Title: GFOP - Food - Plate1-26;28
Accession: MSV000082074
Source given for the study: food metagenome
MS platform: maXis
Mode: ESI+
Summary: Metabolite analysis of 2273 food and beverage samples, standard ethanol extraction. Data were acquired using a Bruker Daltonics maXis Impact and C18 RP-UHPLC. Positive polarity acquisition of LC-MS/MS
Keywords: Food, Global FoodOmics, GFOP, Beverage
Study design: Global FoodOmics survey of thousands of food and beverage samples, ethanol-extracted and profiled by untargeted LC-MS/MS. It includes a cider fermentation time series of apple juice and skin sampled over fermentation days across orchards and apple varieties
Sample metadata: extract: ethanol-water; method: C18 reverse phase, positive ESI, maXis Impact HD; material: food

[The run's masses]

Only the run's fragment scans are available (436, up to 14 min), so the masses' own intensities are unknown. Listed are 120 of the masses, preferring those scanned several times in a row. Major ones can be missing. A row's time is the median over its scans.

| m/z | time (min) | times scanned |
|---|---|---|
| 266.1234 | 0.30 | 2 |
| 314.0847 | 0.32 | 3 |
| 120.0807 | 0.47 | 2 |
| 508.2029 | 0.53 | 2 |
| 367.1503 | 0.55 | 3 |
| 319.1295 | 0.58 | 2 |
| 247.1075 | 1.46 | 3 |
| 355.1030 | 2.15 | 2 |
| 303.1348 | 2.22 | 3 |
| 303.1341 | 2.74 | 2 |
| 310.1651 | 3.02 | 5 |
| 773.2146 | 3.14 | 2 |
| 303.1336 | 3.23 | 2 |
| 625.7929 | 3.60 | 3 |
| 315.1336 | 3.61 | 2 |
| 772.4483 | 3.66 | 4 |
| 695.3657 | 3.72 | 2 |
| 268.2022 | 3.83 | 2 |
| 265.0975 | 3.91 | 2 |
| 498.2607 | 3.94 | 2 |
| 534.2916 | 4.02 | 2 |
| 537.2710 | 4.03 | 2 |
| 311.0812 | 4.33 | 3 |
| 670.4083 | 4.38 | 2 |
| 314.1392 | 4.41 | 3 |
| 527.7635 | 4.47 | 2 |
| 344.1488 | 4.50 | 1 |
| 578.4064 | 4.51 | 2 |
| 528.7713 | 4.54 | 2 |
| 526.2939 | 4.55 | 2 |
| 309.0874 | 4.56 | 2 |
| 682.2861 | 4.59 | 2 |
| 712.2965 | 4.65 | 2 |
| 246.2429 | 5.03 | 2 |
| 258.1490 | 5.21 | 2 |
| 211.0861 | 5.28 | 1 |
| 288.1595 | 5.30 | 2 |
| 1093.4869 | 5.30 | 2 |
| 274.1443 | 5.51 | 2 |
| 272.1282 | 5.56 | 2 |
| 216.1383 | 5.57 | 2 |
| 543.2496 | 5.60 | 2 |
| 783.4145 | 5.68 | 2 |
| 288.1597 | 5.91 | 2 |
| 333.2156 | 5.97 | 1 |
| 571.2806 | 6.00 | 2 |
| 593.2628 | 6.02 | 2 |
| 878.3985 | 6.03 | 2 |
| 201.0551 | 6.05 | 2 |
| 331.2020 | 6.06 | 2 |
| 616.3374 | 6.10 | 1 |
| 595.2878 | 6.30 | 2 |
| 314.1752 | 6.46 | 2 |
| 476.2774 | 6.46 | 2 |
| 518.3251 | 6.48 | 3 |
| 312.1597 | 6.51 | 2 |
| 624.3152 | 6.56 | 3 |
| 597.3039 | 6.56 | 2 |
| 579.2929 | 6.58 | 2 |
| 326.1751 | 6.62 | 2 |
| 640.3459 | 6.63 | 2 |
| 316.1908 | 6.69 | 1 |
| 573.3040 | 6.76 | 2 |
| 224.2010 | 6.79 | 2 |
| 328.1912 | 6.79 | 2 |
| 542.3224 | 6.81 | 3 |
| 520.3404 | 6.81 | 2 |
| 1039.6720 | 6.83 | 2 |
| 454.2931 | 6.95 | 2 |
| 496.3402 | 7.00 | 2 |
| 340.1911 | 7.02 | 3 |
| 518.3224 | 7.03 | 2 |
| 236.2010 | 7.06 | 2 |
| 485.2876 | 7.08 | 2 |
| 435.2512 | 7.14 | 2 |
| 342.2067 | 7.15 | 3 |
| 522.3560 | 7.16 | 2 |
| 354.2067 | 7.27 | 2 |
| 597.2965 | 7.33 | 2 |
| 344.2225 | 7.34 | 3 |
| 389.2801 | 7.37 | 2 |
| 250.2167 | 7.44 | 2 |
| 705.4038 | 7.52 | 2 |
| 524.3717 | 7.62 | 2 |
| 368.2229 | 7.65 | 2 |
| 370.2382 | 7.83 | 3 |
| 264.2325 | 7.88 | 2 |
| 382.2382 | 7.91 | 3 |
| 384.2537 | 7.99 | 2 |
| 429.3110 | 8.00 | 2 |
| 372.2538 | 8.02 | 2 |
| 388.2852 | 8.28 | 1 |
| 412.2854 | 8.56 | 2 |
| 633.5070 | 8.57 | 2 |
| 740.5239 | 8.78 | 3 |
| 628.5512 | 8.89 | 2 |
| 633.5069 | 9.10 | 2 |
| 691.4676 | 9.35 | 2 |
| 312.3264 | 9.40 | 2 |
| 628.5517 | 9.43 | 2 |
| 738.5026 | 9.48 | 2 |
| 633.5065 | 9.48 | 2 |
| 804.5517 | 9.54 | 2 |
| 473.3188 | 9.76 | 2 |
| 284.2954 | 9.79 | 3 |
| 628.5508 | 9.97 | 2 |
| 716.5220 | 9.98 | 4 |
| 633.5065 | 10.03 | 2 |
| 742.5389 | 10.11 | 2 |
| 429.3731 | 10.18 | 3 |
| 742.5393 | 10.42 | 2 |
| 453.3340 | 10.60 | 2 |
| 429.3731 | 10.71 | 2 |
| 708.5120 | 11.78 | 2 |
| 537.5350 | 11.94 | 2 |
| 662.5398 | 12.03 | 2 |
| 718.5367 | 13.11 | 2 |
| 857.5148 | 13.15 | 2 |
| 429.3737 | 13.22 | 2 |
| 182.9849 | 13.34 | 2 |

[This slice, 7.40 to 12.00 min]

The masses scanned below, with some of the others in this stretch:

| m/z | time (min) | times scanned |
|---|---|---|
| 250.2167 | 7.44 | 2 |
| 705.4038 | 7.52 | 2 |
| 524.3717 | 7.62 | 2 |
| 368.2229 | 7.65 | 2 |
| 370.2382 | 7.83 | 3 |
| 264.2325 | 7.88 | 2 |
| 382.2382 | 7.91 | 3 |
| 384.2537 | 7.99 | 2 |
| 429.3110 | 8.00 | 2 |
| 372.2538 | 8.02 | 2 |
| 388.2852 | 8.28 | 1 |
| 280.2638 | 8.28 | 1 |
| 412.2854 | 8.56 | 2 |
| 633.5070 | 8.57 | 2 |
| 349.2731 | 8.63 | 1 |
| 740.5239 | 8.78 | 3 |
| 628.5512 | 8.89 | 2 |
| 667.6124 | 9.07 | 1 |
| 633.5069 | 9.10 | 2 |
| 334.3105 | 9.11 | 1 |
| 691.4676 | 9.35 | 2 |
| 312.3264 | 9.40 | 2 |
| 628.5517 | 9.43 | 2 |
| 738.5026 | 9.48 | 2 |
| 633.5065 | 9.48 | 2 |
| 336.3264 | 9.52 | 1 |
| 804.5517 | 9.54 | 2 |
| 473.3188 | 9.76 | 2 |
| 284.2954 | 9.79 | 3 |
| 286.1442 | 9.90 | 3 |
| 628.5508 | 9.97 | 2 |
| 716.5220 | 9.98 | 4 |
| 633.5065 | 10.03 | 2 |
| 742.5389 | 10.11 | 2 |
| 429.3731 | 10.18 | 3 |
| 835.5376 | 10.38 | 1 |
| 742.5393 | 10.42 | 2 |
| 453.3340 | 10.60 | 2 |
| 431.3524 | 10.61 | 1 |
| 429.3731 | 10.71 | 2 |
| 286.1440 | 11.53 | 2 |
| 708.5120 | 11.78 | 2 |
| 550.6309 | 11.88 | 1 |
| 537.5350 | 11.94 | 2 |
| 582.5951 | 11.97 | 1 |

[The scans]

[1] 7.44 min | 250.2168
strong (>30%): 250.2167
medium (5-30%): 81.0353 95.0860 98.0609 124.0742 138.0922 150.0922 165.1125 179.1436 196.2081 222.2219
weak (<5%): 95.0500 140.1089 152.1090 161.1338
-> Ion formula C16H28NO+; adduct and structure open. This scan alone may not settle the call.
Peaks: 95.0500 = C6H7O+; 95.0860 = C7H11+; 98.0609 = C5H8NO+; 138.0922 = C8H12NO+; 150.0922 = C9H12NO+; 179.1436 = C12H19O+; 222.2219 = C15H28N+; 250.2167 = precursor

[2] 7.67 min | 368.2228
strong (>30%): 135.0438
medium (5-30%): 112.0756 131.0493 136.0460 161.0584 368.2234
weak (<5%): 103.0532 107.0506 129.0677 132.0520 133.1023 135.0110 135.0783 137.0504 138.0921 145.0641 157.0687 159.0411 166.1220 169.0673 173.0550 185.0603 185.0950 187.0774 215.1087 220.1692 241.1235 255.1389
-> Ion formula C23H30NO3+; adduct and structure open. Likely class: Benzodioxoles. This scan alone may not settle the call.
Peaks: 112.0756 = C6H10NO+; 131.0493 = C9H7O+; 135.0438 = C8H7O2+; 368.2234 = precursor

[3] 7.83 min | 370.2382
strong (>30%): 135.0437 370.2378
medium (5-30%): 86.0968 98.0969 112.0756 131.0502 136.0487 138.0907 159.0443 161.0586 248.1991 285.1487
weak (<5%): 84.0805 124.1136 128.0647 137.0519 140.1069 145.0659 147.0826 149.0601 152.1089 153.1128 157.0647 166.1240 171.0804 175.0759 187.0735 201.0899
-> Tentatively O=C(C=CCCCCCCC=Cc1ccc2c(c1)OCO2)N1CCCCC1 (C23H31NO3, [M+H]+). Likely class: Benzodioxoles.
Peaks: 86.0968 = C5H12N+; 98.0969 = C6H12N+; 112.0756 = C6H10NO+; 135.0437 = C8H7O2+; 138.0907 = C8H12NO+; 157.0647 = C11H9O+; 159.0443 = C10H7O2+; 161.0586 = C10H9O2+; 285.1487 = C18H21O3+; 370.2378 = precursor
Ranked candidates for C23H31NO3 [M+H]+: O=C(C=CCCCCCCC=Cc1ccc2c(c1)OCO2)N1CCCCC1 (0.59); not listed (0.41)

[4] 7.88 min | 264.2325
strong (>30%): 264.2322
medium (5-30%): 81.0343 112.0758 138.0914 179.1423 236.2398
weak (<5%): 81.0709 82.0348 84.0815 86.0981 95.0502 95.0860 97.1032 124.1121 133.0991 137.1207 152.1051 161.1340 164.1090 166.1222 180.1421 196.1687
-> Tentatively the lipid FA 12:2 amide of piperidine (C17H29NO, [M+H]+). This scan alone may not settle the call.
Peaks: 81.0343 = C5H5O+; 84.0815 = C5H10N+; 95.0860 = C7H11+; 112.0758 = C6H10NO+; 124.1121 = C8H14N+; 138.0914 = C8H12NO+; 166.1222 = C10H16NO+; 179.1423 = C12H19O+; 196.1687 = C12H22NO+; 264.2322 = precursor

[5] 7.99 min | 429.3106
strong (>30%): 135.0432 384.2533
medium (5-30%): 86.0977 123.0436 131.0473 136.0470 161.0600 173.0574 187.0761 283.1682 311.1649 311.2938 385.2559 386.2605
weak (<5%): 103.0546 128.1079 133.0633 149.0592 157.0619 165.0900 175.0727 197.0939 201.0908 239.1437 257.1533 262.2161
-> Best ion formula, uncertain: C26H41N2O3+.
Peaks: 123.0436 = C7H7O2+; 135.0432 = C8H7O2+; 161.0600 = C10H9O2+; 187.0761 = C12H11O2+; 201.0908 = C13H13O2+; 283.1682 = C19H23O2+; 384.2533 = C24H34NO3+

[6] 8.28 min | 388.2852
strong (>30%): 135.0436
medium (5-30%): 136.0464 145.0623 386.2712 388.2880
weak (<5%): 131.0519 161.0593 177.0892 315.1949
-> Best ion formula, uncertain: C24H38NO3+.
Peaks: 135.0436 = C8H7O2+; 161.0593 = C10H9O2+; 315.1949 = C20H27O3+; 388.2880 = precursor

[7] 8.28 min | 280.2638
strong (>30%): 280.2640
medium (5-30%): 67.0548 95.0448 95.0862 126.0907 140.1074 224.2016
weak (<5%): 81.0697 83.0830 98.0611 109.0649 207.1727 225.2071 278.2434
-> Tentatively the lipid FA 14:2 amide of isobutylamine (C18H33NO, [M+H]+).
Peaks: 67.0548 = C5H7+; 81.0697 = C6H9+; 95.0862 = C7H11+; 109.0649 = C7H9O+; 126.0907 = C7H12NO+; 140.1074 = C8H14NO+; 224.2016 = C14H26NO+; 280.2640 = precursor

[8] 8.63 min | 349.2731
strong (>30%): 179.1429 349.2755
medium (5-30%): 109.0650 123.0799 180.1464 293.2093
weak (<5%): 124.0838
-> [M+H]+ of C22H36O3; a weak lead is 12,15-Epoxy-13,14-dimethyleicosa-10,12,14-trienoic acid, CCCCCc1oc(C=CCCCCCCCCC(=O)O)c(C)c1C or something close to it.
Peaks: 109.0650 = C7H9O+; 123.0799 = C8H11O+; 179.1429 = C12H19O+; 349.2755 = precursor
Ranked candidates for C22H36O3 [M+H]+: 12,15-Epoxy-13,14-dimethyleicosa-10,12,14-trienoic acid, CCCCCc1oc(C=CCCCCCCCCC(=O)O)c(C)c1C (0.31); 10-(4-octylfuran-3-yl)dec-8-enoic acid, CCCCCCCCc1cocc1CC=CCCCCCCC(=O)O (0.04); not listed (0.65)

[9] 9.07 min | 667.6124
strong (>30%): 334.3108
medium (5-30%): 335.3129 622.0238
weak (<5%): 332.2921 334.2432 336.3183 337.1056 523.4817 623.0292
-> The ion at 334.3108 would be the monomer if this is a proton-bound dimer. Candidate ion formulas, none certain: C44H79N2O2+, score 0.18. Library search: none.

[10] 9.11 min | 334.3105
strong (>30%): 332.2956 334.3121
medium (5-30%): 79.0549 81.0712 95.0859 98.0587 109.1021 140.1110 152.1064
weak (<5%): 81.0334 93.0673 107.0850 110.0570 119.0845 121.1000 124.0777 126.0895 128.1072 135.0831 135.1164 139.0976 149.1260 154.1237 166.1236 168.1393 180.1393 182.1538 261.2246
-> Ion formula C22H40NO+; adduct and structure open. This scan alone may not settle the call.

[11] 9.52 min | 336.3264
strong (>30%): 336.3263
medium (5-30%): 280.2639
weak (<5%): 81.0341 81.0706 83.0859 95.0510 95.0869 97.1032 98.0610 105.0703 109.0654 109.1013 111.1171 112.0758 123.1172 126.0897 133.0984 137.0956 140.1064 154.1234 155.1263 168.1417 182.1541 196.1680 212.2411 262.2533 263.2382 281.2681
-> Tentatively the lipid FA 18:1 amide of pyrrolidine (C22H41NO, [M+H]+). This scan alone may not settle the call.
Peaks: 81.0341 = C5H5O+; 81.0706 = C6H9+; 83.0859 = C6H11+; 105.0703 = C8H9+; 109.0654 = C7H9O+; 109.1013 = C8H13+; 111.1171 = C8H15+; 112.0758 = C6H10NO+; 123.1172 = C9H15+; 137.0956 = C9H13O+; 140.1064 = C8H14NO+; 154.1234 = C9H16NO+; 182.1541 = C11H20NO+; 262.2533 = C18H32N+; 280.2639 = C18H34NO+; 336.3263 = precursor

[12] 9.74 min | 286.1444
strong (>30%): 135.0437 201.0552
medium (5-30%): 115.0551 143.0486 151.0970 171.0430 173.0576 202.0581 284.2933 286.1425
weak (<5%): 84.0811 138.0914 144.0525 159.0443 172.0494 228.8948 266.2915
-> Best ion formula, uncertain: C17H20NO3+. This spectrum alone may not be enough to confirm it.
Peaks: 115.0551 = C9H7+; 135.0437 = C8H7O2+; 138.0914 = C8H12NO+; 143.0486 = C10H7O+; 159.0443 = C10H7O2+; 171.0430 = C11H7O2+; 201.0552 = C12H9O3+; 286.1425 = precursor

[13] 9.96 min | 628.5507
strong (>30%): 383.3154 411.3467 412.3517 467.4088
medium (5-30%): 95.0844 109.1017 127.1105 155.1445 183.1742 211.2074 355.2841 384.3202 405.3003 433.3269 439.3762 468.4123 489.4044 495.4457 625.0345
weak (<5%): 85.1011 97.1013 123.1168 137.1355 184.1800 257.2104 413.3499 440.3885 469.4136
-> triacylglycerol; TG 34:0; C37H70O6; [M+NH4]+. Only the total of carbons and double bonds is known.
Peaks: 109.1017 = C8H13+; 123.1168 = C9H15+; 183.1742 = C12H23O+; 257.2104 = C15H29O3+; 355.2841 = C21H39O4+; 383.3154 = C23H43O4+; 411.3467 = C25H47O4+; 439.3762 = C27H51O4+; 467.4088 = C29H55O4+

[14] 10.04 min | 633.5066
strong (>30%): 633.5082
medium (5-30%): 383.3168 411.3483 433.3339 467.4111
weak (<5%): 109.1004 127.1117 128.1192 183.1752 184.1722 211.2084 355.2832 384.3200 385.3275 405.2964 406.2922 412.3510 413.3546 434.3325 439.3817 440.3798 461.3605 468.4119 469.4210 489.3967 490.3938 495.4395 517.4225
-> Appears at about the same time as scan 13, and together they fit one molecule, C37H70O6, as [M+NH4]+ there and [M+Na]+ here. That would make the ion C37H70NaO6+.
Peaks: 109.1004 = C8H13+; 127.1117 = C8H15O+; 183.1752 = C12H23O+; 383.3168 = C23H43O4+; 405.2964 = C23H42NaO4+; 411.3483 = C25H47O4+; 461.3605 = C27H50NaO4+; 467.4111 = C29H55O4+; 517.4225 = C31H58NaO4+; 633.5082 = precursor

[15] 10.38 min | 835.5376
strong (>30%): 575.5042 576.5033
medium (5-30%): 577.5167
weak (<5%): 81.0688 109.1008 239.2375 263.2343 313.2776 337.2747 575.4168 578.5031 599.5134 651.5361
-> Tentatively the lipid PI 34:2 (C43H79O13P, [M+H]+).
Peaks: 337.2747 = C21H37O3+; 575.5042 = C37H67O4+; 577.5167 = C37H69O4+

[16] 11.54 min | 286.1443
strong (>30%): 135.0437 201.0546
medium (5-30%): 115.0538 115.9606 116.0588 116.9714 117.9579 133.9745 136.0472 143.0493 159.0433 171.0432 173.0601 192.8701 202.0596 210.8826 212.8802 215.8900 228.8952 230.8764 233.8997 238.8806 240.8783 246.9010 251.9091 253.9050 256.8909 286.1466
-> Ion formula C17H20NO3+; adduct and structure open. Likely class: Benzodioxoles. This scan alone may not settle the call.
Peaks: 115.0538 = C9H7+; 135.0437 = C8H7O2+; 143.0493 = C10H7O+; 159.0433 = C10H7O2+; 171.0432 = C11H7O2+; 173.0601 = C11H9O2+; 201.0546 = C12H9O3+; 286.1466 = precursor

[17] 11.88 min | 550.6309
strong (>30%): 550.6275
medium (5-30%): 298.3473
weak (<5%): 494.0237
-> Likely inorganic or metal-containing ion. This scan alone may not settle the call.

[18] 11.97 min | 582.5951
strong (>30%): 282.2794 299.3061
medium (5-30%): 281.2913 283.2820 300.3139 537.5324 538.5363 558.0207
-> [M+NH4]+ of C36H72N2O2; probably N-[2-(hexadecanoylamino)ethyl]octadecanamide, CCCCCCCCCCCCCCCCCC(=O)NCCNC(=O)CCCCCCCCCCCCCCC or a near isomer.
Peaks: 282.2794 = C18H36NO+; 299.3061 = C18H39N2O+

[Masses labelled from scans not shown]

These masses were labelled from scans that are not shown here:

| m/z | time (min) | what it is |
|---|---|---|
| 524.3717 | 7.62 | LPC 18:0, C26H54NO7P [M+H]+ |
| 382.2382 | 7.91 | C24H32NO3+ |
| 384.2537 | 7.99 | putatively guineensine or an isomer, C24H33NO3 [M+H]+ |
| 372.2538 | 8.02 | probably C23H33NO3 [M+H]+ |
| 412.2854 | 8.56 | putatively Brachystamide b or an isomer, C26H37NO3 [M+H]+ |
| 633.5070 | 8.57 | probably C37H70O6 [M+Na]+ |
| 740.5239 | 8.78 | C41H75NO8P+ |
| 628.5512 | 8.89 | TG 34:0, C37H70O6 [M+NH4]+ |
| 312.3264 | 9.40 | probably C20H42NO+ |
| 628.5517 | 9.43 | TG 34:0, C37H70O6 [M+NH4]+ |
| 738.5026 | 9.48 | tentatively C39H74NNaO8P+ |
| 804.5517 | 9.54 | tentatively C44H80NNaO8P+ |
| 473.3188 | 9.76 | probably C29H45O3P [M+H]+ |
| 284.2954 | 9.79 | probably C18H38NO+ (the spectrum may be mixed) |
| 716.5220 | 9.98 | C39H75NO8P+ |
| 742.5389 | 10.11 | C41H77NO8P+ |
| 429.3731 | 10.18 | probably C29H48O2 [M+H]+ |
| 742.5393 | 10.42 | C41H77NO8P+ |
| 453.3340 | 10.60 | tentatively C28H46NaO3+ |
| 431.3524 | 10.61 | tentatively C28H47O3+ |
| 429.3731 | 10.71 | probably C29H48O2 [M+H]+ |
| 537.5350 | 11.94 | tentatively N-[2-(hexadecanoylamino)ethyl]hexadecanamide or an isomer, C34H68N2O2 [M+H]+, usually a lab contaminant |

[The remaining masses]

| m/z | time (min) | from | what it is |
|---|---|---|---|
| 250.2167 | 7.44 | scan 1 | probably C16H28NO+ |
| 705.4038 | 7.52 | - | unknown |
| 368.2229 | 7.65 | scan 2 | probably C23H30NO3+ |
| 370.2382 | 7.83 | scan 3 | tentatively O=C(C=CCCCCCCC=Cc1ccc2c(c1)OCO2)N1CCCCC1, C23H31NO3 [M+H]+ |
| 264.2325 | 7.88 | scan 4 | tentatively FA 12:2 amide of piperidine, C17H29NO [M+H]+ |
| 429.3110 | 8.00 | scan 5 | tentatively C26H41N2O3+ |
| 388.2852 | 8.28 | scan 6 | tentatively C24H38NO3+ |
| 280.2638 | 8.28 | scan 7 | tentatively FA 14:2 amide of isobutylamine, C18H33NO [M+H]+ |
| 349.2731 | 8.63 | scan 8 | tentatively 12,15-Epoxy-13,14-dimethyleicosa-10,12,14-trienoic acid or an isomer, C22H36O3 [M+H]+ |
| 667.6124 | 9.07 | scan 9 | unknown |
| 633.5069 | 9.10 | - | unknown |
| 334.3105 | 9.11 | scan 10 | probably C22H40NO+ |
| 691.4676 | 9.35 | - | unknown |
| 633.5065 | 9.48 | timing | probably [M+Na]+ of the molecule that gives 628.5517 (TG 34:0) |
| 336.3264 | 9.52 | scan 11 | tentatively FA 18:1 amide of pyrrolidine, C22H41NO [M+H]+, usually a lab contaminant |
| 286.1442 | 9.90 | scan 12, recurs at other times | tentatively C17H20NO3+ (perhaps background, or a peak's tail) |
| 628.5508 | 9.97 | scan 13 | TG 34:0, C37H70O6 [M+NH4]+ |
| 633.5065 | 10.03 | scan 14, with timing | probably [M+Na]+ of the molecule that gives 628.5508 (TG 34:0) |
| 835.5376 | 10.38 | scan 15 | tentatively PI 34:2, C43H79O13P [M+H]+ |
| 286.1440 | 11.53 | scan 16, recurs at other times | probably C17H20NO3+ (perhaps background, or a peak's tail) |
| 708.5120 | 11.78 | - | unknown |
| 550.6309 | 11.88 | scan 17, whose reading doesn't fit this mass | unknown |
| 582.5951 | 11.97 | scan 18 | likely N-[2-(hexadecanoylamino)ethyl]octadecanamide or an isomer, C36H72N2O2 [M+NH4]+, usually a lab contaminant |

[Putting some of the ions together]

- At 9.43 min, 2 masses probably come from one molecule, TG 34:0 (C37H70O6): 628.5517 [M+NH4]+ and 633.5065 [M+Na]+.
- At 9.97 min, 2 masses probably come from one molecule, TG 34:0 (C37H70O6): 628.5508 [M+NH4]+ and 633.5065 [M+Na]+.